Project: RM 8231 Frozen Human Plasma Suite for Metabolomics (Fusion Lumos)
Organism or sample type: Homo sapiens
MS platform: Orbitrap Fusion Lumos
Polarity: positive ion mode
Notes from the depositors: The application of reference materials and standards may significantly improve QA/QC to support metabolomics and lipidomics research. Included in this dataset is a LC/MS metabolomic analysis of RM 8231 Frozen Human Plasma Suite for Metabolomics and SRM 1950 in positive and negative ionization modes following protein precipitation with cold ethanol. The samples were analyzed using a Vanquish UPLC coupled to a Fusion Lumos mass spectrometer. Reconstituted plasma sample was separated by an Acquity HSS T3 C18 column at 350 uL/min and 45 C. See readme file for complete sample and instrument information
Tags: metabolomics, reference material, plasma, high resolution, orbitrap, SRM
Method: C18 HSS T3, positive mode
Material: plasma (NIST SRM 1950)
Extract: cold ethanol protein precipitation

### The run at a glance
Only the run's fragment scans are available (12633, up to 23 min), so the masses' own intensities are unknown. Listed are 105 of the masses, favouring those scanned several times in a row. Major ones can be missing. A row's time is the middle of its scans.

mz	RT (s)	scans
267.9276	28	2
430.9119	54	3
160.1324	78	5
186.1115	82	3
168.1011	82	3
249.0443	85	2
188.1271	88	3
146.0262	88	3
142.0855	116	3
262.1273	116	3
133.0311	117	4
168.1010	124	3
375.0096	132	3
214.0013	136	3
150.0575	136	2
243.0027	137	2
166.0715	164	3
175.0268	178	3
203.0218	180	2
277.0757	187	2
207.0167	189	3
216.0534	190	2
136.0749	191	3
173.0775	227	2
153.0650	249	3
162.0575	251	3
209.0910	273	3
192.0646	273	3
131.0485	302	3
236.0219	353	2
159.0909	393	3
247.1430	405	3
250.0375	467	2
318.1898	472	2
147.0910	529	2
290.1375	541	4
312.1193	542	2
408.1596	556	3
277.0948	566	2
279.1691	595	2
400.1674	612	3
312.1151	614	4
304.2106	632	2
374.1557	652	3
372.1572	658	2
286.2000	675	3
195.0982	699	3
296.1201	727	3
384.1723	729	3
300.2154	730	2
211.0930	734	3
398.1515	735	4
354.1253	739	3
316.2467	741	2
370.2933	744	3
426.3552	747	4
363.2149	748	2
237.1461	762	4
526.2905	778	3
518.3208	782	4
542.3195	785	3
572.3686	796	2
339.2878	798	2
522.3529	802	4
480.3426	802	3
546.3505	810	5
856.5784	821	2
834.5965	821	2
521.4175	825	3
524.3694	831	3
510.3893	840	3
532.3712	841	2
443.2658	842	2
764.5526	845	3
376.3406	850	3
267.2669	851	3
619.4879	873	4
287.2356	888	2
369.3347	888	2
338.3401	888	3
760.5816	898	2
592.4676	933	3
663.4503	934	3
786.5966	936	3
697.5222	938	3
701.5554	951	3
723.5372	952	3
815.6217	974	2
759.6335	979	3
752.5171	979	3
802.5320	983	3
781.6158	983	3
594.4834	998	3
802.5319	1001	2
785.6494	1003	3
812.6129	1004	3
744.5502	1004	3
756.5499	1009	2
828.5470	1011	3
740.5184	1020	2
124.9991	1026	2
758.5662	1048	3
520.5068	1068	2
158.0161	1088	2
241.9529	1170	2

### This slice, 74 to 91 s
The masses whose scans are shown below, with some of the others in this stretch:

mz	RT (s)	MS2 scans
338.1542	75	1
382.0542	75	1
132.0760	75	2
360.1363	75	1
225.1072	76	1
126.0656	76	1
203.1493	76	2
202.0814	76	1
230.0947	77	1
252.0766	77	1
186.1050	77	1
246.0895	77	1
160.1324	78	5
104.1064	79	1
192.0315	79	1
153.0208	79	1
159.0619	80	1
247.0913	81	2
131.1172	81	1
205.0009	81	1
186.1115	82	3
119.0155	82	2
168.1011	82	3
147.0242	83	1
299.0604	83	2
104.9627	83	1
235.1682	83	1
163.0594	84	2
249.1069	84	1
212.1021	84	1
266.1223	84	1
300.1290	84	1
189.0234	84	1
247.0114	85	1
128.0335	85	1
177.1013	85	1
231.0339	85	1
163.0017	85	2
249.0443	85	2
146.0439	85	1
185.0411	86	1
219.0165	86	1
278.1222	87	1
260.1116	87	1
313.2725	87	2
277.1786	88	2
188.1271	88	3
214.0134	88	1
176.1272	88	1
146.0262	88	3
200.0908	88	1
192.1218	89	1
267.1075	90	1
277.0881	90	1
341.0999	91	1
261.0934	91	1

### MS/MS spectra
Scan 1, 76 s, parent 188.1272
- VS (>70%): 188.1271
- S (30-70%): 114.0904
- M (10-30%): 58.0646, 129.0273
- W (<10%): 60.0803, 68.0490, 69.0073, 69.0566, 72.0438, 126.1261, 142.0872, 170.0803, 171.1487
Ion formula C9H18NO3+; adduct and structure open. Confidence 0.99.
Annotated peaks: 188.1271 C9H18NO3+ (precursor); 114.0904 C6H12NO+ loss of C3H6O2; 68.0490 C4H6N+; 60.0803 C3H10N+; 58.0646 C3H8N+

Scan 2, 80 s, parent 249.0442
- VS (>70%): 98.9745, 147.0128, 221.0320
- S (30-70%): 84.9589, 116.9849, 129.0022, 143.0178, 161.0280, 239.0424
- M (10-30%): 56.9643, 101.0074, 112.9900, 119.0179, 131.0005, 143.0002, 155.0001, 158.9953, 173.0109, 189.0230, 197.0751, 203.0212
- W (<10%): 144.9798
Losses from the precursor: C2H4O2 to 189.0230.

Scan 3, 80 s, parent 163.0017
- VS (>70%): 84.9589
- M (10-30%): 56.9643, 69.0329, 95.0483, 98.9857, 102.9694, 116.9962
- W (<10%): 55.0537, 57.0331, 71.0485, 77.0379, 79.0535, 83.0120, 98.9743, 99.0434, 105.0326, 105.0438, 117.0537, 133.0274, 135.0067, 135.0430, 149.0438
Reads as calcium adduct ion (CaC2H7N2O4+). Confidence 0.62.

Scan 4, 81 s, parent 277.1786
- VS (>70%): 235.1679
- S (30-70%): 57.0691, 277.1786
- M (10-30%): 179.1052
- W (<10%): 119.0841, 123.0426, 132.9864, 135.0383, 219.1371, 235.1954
Ion formula C17H25O3+; adduct and structure open. Confidence 0.99.
Annotated peaks: 277.1786 C17H25O3+ (precursor); 235.1679 C15H23O2+ loss of C2H2O; 219.1371 C14H19O2+ loss of C3H6O; 179.1052 C11H15O2+ loss of C6H10O; 57.0691 C4H9+

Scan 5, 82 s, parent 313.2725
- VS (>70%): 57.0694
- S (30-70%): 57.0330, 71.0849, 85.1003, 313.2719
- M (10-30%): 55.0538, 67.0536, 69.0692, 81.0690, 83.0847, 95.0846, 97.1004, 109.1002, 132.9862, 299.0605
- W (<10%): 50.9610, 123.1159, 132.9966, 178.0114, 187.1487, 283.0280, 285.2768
Lipid MG 16:0 (C19H38O4, [M+H-H2O]+); chains and positions are not fixed. Confidence 0.90.
Annotated peaks: 313.2719 C19H37O3+ (precursor); 123.1159 C9H15+; 109.1002 C8H13+; 97.1004 C7H13+; 95.0846 C7H11+; 85.1003 C6H13+; 83.0847 C6H11+; 81.0690 C6H9+; 71.0849 C5H11+; 69.0692 C5H9+; 67.0536 C5H7+; 57.0694 C4H9+; 57.0330 C3H5O+; 55.0538 C4H7+

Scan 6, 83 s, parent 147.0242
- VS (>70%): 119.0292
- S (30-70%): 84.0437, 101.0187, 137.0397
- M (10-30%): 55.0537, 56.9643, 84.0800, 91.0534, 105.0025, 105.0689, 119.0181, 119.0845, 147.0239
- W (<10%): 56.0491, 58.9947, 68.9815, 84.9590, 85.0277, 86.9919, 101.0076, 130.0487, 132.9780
Losses from the precursor: CO to 119.0292, CH2O2 to 101.0187.

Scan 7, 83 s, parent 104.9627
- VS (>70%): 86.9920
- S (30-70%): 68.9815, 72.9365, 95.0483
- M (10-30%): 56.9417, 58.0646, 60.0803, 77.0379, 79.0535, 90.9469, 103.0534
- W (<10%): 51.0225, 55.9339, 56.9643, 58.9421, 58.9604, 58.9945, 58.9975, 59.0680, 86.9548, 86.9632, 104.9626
Losses from the precursor: CH4O to 72.9365.

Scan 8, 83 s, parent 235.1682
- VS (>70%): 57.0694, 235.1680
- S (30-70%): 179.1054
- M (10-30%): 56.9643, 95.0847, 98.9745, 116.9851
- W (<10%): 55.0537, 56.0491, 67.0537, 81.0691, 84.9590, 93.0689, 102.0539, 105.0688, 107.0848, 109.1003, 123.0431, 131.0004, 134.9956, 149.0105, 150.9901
[M+H]+ of C15H22O2; a weak lead is 3,5-Ditert-butyl-4-hydroxybenzaldehyde, CC(C)(C)c1cc(C=O)cc(C(C)(C)C)c1O or something close to it. Confidence 0.51.
Annotated peaks: 235.1680 C15H23O2+ (precursor); 179.1054 C11H15O2+ loss of C4H8; 123.0431 C7H7O2+; 109.1003 C8H13+; 107.0848 C8H11+; 105.0688 C8H9+; 95.0847 C7H11+; 93.0689 C7H9+; 81.0691 C6H9+; 67.0537 C5H7+; 57.0694 C4H9+; 55.0537 C4H7+
Chance of each structure for C15H22O2 [M+H]+: 3,5-Ditert-butyl-4-hydroxybenzaldehyde, CC(C)(C)c1cc(C=O)cc(C(C)(C)C)c1O: 35%; 3,5-Di-tert-butylsalicylaldehyde, CC(C)(C)c1cc(C=O)c(O)c(C(C)(C)C)c1: 12%; other: 53%

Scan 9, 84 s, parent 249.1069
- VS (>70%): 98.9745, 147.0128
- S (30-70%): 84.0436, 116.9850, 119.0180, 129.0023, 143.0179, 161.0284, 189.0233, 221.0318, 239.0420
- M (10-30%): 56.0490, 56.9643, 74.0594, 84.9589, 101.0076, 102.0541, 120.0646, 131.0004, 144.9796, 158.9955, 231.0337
Ion formula C9H17N2O6+; adduct and structure open. Some main peaks are unassigned, so the spectrum may be mixed.

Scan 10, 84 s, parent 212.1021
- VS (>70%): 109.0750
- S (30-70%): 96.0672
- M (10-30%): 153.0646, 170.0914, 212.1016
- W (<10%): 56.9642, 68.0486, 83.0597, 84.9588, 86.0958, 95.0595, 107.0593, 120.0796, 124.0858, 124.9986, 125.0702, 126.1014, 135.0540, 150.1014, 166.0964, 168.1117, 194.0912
Likely N-Acetyl-3-methylhistidine, CC(=O)NC(Cc1cncn1C)C(=O)O (C9H13N3O3, [M+H]+). Confidence 0.75. Class: Carboxylic acids and derivatives.
Annotated peaks: 212.1016 C9H14N3O3+ (precursor); 170.0914 C7H12N3O2+ loss of C2H2O; 168.1117 C8H14N3O+ loss of CO2; 166.0964 C8H12N3O+ loss of CH2O2; 153.0646 C7H9N2O2+ (piece *C(Cc1cncn1C)C(=O)O); 126.1014 C6H12N3+ loss of C3H2O3; 124.0858 C6H10N3+ loss of C3H4O3; 109.0750 C6H9N2+; 68.0486 C4H6N+
Chance of each structure for C9H13N3O3 [M+H]+: N-Acetyl-3-methylhistidine, CC(=O)NC(Cc1cncn1C)C(=O)O: 75%; other: 25%

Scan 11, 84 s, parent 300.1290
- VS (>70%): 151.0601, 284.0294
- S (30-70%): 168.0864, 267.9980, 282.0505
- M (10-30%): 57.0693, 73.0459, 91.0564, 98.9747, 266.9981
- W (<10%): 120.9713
Losses from the precursor: C5H8O4 to 168.0864. Low-mass fragments fit 168.0864 C6H10N5O+, 151.0601 C6H7N4O+, 57.0693 C4H9+.

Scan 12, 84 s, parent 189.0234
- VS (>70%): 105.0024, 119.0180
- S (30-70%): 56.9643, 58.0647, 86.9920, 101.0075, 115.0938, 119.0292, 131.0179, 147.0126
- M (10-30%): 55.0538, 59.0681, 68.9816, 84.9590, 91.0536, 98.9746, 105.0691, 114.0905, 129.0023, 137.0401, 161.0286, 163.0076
Losses from the precursor: CO to 161.0286, C2H2O to 147.0126, C2H4O2 to 129.0023.

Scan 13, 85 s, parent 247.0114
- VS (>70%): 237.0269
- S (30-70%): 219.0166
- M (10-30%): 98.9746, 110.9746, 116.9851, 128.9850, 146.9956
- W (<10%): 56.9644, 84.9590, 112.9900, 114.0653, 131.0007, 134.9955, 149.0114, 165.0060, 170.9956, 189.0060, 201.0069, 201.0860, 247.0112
Reads as calcium adduct ion (CaC7H11O7+). Confidence 0.86.

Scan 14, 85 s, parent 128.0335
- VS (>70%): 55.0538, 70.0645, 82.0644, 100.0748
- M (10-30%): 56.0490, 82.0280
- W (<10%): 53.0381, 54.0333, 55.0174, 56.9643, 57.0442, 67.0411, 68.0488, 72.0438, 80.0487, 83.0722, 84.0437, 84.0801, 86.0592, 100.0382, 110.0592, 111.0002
Ion formula probably C5H6NO3+. The call may need more than this one scan. Some main peaks are unassigned, so the spectrum may be mixed.

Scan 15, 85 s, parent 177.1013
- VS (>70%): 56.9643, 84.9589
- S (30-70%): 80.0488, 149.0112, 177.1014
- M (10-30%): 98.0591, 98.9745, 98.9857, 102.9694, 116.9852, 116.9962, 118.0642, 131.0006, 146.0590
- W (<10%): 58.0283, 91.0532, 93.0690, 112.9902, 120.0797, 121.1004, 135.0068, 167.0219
Ion formula C10H13N2O+; adduct and structure open. Some main peaks are unassigned, so the spectrum may be mixed.

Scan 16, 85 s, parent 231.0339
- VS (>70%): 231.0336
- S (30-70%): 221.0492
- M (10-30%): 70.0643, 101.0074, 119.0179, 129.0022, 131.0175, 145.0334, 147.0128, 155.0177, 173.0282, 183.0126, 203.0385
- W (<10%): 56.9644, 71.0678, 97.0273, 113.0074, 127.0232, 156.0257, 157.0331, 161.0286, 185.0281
Losses from the precursor: CO to 203.0385, CH2O2 to 185.0281, C2H2O3 to 157.0331, C3H2O3 to 145.0334.

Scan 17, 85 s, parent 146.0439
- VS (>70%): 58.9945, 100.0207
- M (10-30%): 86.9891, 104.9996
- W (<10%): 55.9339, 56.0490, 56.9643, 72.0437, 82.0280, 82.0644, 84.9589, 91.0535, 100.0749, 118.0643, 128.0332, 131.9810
Ion formula probably C5H8NO4+. Some main peaks are unassigned, so the spectrum may be mixed.

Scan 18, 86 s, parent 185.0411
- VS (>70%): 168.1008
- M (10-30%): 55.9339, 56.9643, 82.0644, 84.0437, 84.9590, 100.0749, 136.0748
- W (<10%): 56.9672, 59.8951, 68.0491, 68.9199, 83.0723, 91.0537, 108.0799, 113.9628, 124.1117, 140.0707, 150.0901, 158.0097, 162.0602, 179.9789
Ion formula probably C6H10NaO5+. This scan alone may not settle the call. Some main peaks are unassigned, so the spectrum may be mixed.

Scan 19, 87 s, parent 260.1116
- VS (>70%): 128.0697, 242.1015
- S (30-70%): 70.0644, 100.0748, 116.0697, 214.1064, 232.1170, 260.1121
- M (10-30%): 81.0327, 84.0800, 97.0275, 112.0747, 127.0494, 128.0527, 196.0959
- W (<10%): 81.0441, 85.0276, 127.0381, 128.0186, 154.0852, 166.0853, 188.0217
Ion formula C11H18NO6+; adduct and structure open. Confidence 1.00. Class: Carboxylic acids and derivatives.
Annotated peaks: 260.1121 C11H18NO6+ (precursor); 232.1170 C10H18NO5+ loss of CO; 214.1064 C10H16NO4+ loss of CH2O2; 196.0959 C10H14NO3+ loss of CH2O2 + H2O; 166.0853 C9H12NO2+ loss of C2H6O4; 154.0852 C8H12NO2+; 128.0697 C6H10NO2+; 128.0186 CH6NO6+; 127.0381 C6H7O3+; 116.0697 C5H10NO2+; 112.0747 C6H10NO+; 100.0748 C5H10NO+; 97.0275 C5H5O2+; 85.0276 C4H5O2+; 84.0800 C5H10N+; 81.0327 C5H5O+; 70.0644 C4H8N+
Chance of each structure for C11H19NO7 [M+H-H2O]+: O=C(CN1CCCC1C(=O)O)C(O)C(O)C(O)CO: 34%; N-(1-Deoxy-1-fructosyl)proline, O=C(O)C1CCCN1CC1(O)OC(CO)C(O)C1O: 8%; other: 58%

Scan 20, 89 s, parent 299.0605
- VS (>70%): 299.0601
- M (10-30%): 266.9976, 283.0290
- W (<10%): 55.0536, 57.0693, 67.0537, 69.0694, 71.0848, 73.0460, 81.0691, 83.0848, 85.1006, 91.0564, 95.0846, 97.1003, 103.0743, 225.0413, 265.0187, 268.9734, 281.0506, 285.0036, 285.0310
Low-mass fragments fit 85.1006 C6H13+, 83.0848 C6H11+, 71.0848 C5H11+, 69.0694 C5H9+, 57.0693 C4H9+, 55.0536 C4H7+.

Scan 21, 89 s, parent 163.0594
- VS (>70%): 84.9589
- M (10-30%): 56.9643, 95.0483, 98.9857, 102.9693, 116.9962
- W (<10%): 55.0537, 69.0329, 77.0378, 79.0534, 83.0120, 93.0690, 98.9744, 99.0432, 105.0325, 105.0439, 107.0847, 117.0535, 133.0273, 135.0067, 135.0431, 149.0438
Ion formula probably C6H11O5+. Some main peaks are unassigned, so the spectrum may be mixed.

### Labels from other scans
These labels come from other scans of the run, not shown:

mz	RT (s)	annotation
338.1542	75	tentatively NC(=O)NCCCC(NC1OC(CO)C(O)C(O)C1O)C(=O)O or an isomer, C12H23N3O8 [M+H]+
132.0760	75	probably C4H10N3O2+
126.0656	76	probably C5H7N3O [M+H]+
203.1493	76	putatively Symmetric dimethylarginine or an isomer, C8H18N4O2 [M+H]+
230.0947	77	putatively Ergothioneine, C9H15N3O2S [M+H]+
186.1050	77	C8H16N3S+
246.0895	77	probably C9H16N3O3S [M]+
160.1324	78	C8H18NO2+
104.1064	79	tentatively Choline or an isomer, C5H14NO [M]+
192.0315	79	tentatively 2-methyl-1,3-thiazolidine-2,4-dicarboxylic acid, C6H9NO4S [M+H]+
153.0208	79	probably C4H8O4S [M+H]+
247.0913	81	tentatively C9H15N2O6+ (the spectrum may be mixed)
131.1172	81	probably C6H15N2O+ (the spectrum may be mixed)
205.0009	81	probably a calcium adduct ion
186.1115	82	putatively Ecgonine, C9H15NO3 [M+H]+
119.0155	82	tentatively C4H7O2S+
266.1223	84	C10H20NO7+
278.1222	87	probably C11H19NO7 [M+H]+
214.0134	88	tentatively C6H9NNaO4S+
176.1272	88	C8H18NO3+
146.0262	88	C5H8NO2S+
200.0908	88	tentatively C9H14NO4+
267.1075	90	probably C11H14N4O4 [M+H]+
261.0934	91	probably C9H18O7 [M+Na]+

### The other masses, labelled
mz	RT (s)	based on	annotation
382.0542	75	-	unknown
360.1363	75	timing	probably [M+Na]+ of the molecule that gives 338.1542 (tentatively NC(=O)NCCCC(NC1OC(CO)C(O)C(O)C1O)C(=O)O or an isomer)
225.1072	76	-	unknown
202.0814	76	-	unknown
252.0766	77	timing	probably [M+Na]+ of the molecule that gives 230.0947 (putatively Ergothioneine)
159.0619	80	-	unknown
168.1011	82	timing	probably [M+H-H2O]+ of the molecule that gives 186.1115 (putatively Ecgonine)
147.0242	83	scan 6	unknown
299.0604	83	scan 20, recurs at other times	unknown (perhaps background, or a peak's tail)
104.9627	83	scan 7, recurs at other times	unknown (perhaps background, or a peak's tail)
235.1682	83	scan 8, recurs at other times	tentatively 3,5-Ditert-butyl-4-hydroxybenzaldehyde or an isomer, C15H22O2 [M+H]+, usually a lab contaminant (perhaps background, or a peak's tail)
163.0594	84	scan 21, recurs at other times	tentatively C6H11O5+ (the spectrum may be mixed) (perhaps background, or a peak's tail)
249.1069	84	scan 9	probably C9H17N2O6+ (the spectrum may be mixed)
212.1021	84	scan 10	likely N-Acetyl-3-methylhistidine, C9H13N3O3 [M+H]+
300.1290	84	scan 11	unknown
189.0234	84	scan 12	unknown
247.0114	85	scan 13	probably a calcium adduct ion
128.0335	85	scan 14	tentatively C5H6NO3+ (the spectrum may be mixed)
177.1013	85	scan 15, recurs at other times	probably C10H13N2O+ (the spectrum may be mixed) (perhaps background, or a peak's tail)
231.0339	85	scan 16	unknown
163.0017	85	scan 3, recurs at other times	probably a calcium adduct ion (perhaps background, or a peak's tail)
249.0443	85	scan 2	unknown
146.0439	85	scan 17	tentatively C5H8NO4+ (the spectrum may be mixed)
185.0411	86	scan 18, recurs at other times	tentatively C6H10NaO5+ (the spectrum may be mixed) (perhaps background, or a peak's tail)
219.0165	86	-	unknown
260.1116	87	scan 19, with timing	probably [M+H-H2O]+ of the molecule that gives 278.1222 (C11H19NO7)
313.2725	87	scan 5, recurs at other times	MG 16:0, C19H38O4 [M+H-H2O]+ (perhaps background, or a peak's tail)
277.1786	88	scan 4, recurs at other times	C17H25O3+ (perhaps background, or a peak's tail)
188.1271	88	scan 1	C9H18NO3+
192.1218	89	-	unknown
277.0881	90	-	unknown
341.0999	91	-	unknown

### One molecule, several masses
- At 75 s, 2 masses probably come from one molecule, tentatively NC(=O)NCCCC(NC1OC(CO)C(O)C(O)C1O)C(=O)O or an isomer (C12H23N3O8): 338.1542 [M+H]+ and 360.1363 [M+Na]+.
- At 77 s, 2 masses probably come from one molecule, putatively Ergothioneine (C9H15N3O2S): 230.0947 [M+H]+ and 252.0766 [M+Na]+.
- At 82 s, 2 masses probably come from one molecule, putatively Ecgonine (C9H15NO3): 186.1115 [M+H]+ and 168.1011 [M+H-H2O]+.
- At 87 s, 2 masses probably come from one molecule, C11H19NO7: 278.1222 [M+H]+ and 260.1116 [M+H-H2O]+.